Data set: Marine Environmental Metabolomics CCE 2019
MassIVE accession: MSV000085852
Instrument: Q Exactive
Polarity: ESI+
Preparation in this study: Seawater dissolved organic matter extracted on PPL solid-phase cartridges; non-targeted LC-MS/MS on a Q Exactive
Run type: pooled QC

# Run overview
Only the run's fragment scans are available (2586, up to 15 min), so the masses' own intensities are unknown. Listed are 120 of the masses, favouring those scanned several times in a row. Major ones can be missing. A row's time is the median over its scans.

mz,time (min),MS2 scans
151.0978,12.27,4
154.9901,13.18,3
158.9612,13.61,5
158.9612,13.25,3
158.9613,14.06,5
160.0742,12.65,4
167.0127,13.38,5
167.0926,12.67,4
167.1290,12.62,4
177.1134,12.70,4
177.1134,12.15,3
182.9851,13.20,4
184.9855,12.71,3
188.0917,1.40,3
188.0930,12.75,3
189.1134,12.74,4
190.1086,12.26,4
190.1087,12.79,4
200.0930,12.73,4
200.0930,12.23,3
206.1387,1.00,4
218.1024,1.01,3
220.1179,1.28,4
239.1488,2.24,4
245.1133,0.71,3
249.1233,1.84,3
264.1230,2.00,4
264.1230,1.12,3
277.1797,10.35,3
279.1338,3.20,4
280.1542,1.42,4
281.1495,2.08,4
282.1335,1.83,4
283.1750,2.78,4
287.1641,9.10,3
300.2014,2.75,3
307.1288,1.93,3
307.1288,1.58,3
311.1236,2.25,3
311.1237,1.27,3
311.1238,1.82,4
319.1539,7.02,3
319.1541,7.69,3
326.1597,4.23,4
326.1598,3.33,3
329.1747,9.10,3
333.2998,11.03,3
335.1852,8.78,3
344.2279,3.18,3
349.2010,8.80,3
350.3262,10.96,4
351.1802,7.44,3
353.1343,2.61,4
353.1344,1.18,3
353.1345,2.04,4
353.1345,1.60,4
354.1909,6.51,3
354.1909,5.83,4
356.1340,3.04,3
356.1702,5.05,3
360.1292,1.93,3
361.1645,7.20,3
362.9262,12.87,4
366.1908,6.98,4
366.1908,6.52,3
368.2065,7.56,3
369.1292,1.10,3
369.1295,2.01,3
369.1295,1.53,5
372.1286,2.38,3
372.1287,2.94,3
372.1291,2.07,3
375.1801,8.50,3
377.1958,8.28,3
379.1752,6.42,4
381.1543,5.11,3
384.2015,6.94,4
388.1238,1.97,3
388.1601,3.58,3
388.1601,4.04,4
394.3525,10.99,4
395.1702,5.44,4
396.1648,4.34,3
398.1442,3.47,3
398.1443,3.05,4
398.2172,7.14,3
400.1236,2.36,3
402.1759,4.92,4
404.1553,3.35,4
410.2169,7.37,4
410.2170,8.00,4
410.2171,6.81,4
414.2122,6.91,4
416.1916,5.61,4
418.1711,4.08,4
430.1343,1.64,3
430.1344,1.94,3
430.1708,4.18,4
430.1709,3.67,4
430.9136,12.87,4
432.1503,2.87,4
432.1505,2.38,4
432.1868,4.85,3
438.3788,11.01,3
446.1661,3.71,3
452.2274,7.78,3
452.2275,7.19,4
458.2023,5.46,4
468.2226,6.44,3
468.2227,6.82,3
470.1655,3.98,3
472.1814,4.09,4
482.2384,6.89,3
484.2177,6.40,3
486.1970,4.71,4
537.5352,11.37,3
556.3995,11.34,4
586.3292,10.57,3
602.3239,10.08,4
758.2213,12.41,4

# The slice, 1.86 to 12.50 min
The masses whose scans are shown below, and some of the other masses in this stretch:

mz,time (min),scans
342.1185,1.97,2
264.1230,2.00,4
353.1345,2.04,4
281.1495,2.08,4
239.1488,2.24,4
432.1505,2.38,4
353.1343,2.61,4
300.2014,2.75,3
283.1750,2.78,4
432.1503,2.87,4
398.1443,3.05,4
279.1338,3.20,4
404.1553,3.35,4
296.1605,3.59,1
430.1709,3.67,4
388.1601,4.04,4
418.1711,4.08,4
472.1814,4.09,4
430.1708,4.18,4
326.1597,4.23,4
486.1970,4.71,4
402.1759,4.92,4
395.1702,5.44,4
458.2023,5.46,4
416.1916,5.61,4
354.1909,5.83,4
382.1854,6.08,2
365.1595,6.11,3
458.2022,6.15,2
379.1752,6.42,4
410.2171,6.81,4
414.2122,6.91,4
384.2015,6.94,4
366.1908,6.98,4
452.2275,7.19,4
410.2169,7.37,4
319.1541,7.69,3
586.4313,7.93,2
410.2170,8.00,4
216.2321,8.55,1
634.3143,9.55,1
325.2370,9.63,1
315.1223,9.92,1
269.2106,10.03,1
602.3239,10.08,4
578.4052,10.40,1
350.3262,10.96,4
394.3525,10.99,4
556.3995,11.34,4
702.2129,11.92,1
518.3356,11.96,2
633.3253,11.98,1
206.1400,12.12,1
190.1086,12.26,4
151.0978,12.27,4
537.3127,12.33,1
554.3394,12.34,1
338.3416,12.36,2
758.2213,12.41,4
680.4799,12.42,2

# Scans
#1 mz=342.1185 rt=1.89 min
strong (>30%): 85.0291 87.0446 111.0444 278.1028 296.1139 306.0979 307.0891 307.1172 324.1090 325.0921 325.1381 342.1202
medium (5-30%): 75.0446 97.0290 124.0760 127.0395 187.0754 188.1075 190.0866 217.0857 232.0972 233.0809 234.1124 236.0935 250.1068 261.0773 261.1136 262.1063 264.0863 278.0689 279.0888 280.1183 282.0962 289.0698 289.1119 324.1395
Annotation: Assigned ions: 325.0921 C15H17O8+, 324.1090 C15H18NO7+, 306.0979 C15H16NO6+, 296.1139 C14H18NO6+, 278.1028 C14H16NO5+, 85.0291 C4H5O2+. Ion formula C15H20NO8+; adduct and structure open.

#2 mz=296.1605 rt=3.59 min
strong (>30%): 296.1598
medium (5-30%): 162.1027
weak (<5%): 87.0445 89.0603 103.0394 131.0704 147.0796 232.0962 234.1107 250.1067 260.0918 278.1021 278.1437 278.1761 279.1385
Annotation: Ion formula C14H22N3O4+; adduct and structure open. This ion alone may not settle the call.

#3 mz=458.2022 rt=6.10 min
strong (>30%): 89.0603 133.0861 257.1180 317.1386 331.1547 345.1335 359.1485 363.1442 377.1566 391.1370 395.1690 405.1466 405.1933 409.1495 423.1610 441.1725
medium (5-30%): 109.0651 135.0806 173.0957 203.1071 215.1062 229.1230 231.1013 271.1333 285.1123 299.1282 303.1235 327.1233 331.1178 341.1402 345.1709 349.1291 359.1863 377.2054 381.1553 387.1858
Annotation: Peaks explained: 363.1442 C19H23O7+, 89.0603 C4H9O2+. C21H32NO10+; most likely C21H28O10 as [M+NH4]+. No structure assigned.

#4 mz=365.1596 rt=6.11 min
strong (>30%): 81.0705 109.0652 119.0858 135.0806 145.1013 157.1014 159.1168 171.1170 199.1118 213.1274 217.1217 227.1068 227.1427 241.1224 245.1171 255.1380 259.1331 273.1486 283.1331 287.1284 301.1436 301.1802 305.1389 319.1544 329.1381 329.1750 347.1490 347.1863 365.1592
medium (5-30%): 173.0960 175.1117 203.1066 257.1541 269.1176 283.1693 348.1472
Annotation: Fragment formulas: 347.1490 C19H23O6+, 301.1436 C18H21O4+. Ion formula C19H25O7+; adduct and structure open.

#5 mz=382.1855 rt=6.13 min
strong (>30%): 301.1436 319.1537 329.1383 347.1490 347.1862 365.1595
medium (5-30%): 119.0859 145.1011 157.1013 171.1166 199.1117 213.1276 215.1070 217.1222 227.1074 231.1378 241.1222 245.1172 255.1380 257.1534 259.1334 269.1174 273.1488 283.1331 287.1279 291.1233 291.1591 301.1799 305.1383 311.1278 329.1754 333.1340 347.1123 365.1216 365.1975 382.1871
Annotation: Peaks explained: 347.1490 C19H23O6+, 301.1436 C18H21O4+, 273.1488 C17H21O3+, 255.1380 C17H19O2+. C19H28NO7+; most likely C19H24O7 as [M+NH4]+. No structure assigned.

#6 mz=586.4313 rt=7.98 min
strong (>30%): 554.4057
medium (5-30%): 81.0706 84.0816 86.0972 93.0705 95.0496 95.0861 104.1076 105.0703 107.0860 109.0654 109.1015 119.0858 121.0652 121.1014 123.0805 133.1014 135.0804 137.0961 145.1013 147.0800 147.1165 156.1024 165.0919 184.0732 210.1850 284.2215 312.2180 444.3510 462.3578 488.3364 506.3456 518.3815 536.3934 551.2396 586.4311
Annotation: Fragments: 554.4057 C31H56NO7+, 95.0861 C7H11+, 81.0706 C6H9+. C32H60NO8+; most likely C32H59NO8 as [M+H]+. No structure assigned.

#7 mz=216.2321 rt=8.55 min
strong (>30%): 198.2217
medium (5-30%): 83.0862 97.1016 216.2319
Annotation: Assigned product ions: 198.2217 C13H28N+, 97.1016 C7H13+, 83.0862 C6H11+. Ion formula C13H30NO+; adduct and structure open.

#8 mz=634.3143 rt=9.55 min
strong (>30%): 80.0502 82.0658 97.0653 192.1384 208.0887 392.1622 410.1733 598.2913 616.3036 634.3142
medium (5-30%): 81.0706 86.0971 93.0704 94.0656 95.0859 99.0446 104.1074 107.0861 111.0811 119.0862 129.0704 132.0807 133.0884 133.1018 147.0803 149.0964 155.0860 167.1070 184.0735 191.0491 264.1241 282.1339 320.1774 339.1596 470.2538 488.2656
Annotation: Assigned product ions: 616.3036 C34H40F2N7S+, 97.0653 C6H9O+, 82.0658 C5H8N+. Best formula C34H41F2N7OS as [M+H]+; not identified further.

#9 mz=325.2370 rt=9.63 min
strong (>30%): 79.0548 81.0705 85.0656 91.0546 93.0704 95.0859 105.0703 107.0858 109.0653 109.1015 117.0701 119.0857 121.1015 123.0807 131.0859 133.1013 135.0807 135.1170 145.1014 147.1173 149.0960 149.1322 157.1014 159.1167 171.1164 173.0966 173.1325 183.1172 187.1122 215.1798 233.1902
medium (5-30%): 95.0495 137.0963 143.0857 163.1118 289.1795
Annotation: Peaks explained: 215.1798 C16H23+, 135.1170 C10H15+, 121.1015 C9H13+, 107.0858 C8H11+, 93.0704 C7H9+, 81.0705 C6H9+. C19H33O4+; most likely C19H32O4 as [M+H]+. No structure assigned.

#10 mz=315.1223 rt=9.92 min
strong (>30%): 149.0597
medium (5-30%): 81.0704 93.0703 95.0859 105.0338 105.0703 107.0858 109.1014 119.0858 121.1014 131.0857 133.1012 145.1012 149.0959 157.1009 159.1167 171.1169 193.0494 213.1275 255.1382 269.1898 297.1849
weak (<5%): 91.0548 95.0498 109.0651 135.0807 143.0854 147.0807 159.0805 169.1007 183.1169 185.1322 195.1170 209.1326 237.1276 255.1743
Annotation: Fragment formulas: 149.0597 C9H9O2+, 105.0338 C7H5O+, 95.0859 C7H11+, 81.0704 C6H9+. Ion formula C18H19O5+; adduct and structure open. Possibly formed in the source.

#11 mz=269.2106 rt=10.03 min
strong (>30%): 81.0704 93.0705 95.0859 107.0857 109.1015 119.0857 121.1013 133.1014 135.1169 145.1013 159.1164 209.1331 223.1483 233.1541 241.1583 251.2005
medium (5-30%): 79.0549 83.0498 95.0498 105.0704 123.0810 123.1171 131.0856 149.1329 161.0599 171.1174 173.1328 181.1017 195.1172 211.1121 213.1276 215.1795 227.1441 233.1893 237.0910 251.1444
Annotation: Assigned product ions: 251.2005 C16H27O2+, 109.1015 C8H13+, 107.0857 C8H11+, 95.0859 C7H11+. Ion formula C16H29O3+; adduct and structure open.

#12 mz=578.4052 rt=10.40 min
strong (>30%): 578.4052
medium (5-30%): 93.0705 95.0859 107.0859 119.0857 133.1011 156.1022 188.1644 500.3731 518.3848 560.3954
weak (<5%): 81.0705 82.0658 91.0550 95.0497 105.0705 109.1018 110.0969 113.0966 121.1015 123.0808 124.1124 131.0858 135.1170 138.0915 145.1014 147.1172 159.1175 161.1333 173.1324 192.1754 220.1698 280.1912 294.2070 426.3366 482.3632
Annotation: Assigned ions: 560.3954 C33H54NO6+, 518.3848 C31H52NO5+, 156.1022 C8H14NO2+, 95.0859 C7H11+. Best ion formula, uncertain: C33H56NO7+.

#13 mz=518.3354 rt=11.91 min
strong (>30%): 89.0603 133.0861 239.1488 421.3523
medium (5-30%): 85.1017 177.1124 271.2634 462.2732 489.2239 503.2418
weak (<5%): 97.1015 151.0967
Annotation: Fragment formulas: 271.2634 C17H35O2+, 239.1488 C10H23O6+, 177.1124 C8H17O4+, 151.0967 C6H15O4+, 89.0603 C4H9O2+, 85.1017 C6H13+. Tentatively CCCCCCCCCCCCCOCCOCCOCCOCCOCCOS(=O)(=O)O or a related isomer (C23H48O9S, [M+NH4]+). Class: Organic sulfuric acids and derivatives.

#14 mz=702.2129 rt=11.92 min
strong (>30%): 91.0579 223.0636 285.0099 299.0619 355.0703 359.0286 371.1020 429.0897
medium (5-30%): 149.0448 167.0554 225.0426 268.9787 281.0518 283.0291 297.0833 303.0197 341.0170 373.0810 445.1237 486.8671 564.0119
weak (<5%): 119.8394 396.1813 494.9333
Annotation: Likely siloxane background ion.

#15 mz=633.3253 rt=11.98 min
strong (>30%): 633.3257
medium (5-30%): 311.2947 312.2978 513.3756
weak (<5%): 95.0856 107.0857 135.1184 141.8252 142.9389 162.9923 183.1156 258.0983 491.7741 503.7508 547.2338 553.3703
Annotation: Losses from the precursor: SO3 to 553.3703. By mass alone: 107.0857 C8H11+, 95.0856 C7H11+.

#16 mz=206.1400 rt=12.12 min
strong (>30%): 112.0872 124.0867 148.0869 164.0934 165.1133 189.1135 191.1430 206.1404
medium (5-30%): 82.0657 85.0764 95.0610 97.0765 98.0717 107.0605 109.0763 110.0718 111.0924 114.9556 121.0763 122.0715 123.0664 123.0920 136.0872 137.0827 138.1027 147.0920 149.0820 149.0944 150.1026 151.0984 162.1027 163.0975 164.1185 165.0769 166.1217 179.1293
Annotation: Losses from the precursor: NH3 to 189.1135, HCN to 179.1293, C3H6 to 164.0934. Fragment formulas: 189.1135 C10H13N4+, 112.0872 C5H10N3+. Best ion formula, uncertain: C10H16N5+.

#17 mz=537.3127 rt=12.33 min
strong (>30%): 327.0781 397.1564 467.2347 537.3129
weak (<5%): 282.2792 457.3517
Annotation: C33H46O4P+; most likely C33H45O4P as [M+H]+. No structure assigned.

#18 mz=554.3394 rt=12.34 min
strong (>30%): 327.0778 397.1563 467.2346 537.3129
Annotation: Elutes with scan 17, and together they fit one molecule, C33H45O4P, as [M+H]+ there and [M+NH4]+ here. The ion is then C33H49NO4P+.

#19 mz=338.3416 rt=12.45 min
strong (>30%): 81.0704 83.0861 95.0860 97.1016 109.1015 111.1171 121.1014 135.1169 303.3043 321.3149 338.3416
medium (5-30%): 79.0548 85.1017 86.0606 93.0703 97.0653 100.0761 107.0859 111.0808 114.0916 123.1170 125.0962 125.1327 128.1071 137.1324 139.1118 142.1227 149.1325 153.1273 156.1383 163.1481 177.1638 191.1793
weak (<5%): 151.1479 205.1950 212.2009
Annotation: Assigned ions: 135.1169 C10H15+, 109.1015 C8H13+, 97.1016 C7H13+, 95.0860 C7H11+, 83.0861 C6H11+, 81.0704 C6H9+. C22H44NO+; most likely C22H43NO as [M+H]+. No structure assigned. Class: Fatty Acyls.

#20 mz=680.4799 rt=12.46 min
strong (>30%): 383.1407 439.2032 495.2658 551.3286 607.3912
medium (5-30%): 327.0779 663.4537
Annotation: Ion formula C42H67NO4P+; adduct and structure open.

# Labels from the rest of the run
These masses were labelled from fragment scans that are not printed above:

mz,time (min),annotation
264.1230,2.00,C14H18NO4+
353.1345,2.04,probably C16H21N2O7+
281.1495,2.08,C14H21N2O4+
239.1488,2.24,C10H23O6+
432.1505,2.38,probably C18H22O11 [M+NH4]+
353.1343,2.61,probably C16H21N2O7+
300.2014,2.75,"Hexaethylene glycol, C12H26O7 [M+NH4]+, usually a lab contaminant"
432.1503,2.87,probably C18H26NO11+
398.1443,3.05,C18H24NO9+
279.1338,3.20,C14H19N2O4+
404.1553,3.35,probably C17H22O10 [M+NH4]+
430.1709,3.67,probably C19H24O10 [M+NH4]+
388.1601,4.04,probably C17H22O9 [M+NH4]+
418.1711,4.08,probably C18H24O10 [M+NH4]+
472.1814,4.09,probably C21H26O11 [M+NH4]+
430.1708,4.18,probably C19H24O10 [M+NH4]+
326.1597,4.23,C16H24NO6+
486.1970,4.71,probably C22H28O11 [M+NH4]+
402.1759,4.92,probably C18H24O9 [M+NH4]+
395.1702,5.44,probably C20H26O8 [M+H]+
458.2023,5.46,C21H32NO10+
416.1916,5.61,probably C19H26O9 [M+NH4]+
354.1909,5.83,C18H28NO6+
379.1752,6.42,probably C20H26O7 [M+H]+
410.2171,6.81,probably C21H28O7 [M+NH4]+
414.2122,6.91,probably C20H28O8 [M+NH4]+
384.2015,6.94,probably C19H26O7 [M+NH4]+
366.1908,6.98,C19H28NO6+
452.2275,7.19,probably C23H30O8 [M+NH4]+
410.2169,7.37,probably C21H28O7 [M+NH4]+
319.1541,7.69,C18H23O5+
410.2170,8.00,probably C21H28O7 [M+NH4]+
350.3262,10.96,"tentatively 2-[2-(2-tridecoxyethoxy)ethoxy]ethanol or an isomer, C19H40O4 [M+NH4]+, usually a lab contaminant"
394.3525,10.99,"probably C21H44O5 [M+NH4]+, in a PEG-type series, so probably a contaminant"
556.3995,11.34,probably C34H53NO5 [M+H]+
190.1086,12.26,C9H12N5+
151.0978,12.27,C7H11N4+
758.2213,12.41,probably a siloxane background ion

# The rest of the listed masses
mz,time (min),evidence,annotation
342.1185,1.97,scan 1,C15H20NO8+
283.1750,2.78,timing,"probably [M+H]+ of the molecule that gives 300.2014 (Hexaethylene glycol), usually a lab contaminant"
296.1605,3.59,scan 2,probably C14H22N3O4+
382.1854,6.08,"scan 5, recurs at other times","probably C19H24O7 [M+NH4]+ (perhaps background, or a peak's tail)"
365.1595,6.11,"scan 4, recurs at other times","C19H25O7+ (perhaps background, or a peak's tail)"
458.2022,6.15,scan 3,probably C21H28O10 [M+NH4]+
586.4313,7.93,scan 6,probably C32H59NO8 [M+H]+
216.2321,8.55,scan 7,C13H30NO+
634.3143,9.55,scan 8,probably C34H41F2N7OS [M+H]+
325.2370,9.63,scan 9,probably C19H32O4 [M+H]+
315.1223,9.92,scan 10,C18H19O5+
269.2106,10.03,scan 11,C16H29O3+
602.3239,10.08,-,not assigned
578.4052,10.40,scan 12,tentatively C33H56NO7+
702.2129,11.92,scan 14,probably a siloxane background ion
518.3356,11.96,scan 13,"tentatively CCCCCCCCCCCCCOCCOCCOCCOCCOCCOS(=O)(=O)O or an isomer, C23H48O9S [M+NH4]+, usually a lab contaminant"
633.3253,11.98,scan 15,not assigned
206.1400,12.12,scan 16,tentatively C10H16N5+
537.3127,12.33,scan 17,probably C33H45O4P [M+H]+
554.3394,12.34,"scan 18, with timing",probably [M+NH4]+ of the molecule that gives 537.3127 (C33H45O4P)
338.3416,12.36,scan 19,probably C22H43NO [M+H]+
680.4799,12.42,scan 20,probably C42H67NO4P+

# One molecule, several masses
- At 2.75 min, 2 masses probably come from one molecule, Hexaethylene glycol (C12H26O7), usually a lab contaminant: 300.2014 [M+NH4]+ and 283.1750 [M+H]+.
- At 12.33 min, 2 masses probably come from one molecule, C33H45O4P: 537.3127 [M+H]+ and 554.3394 [M+NH4]+.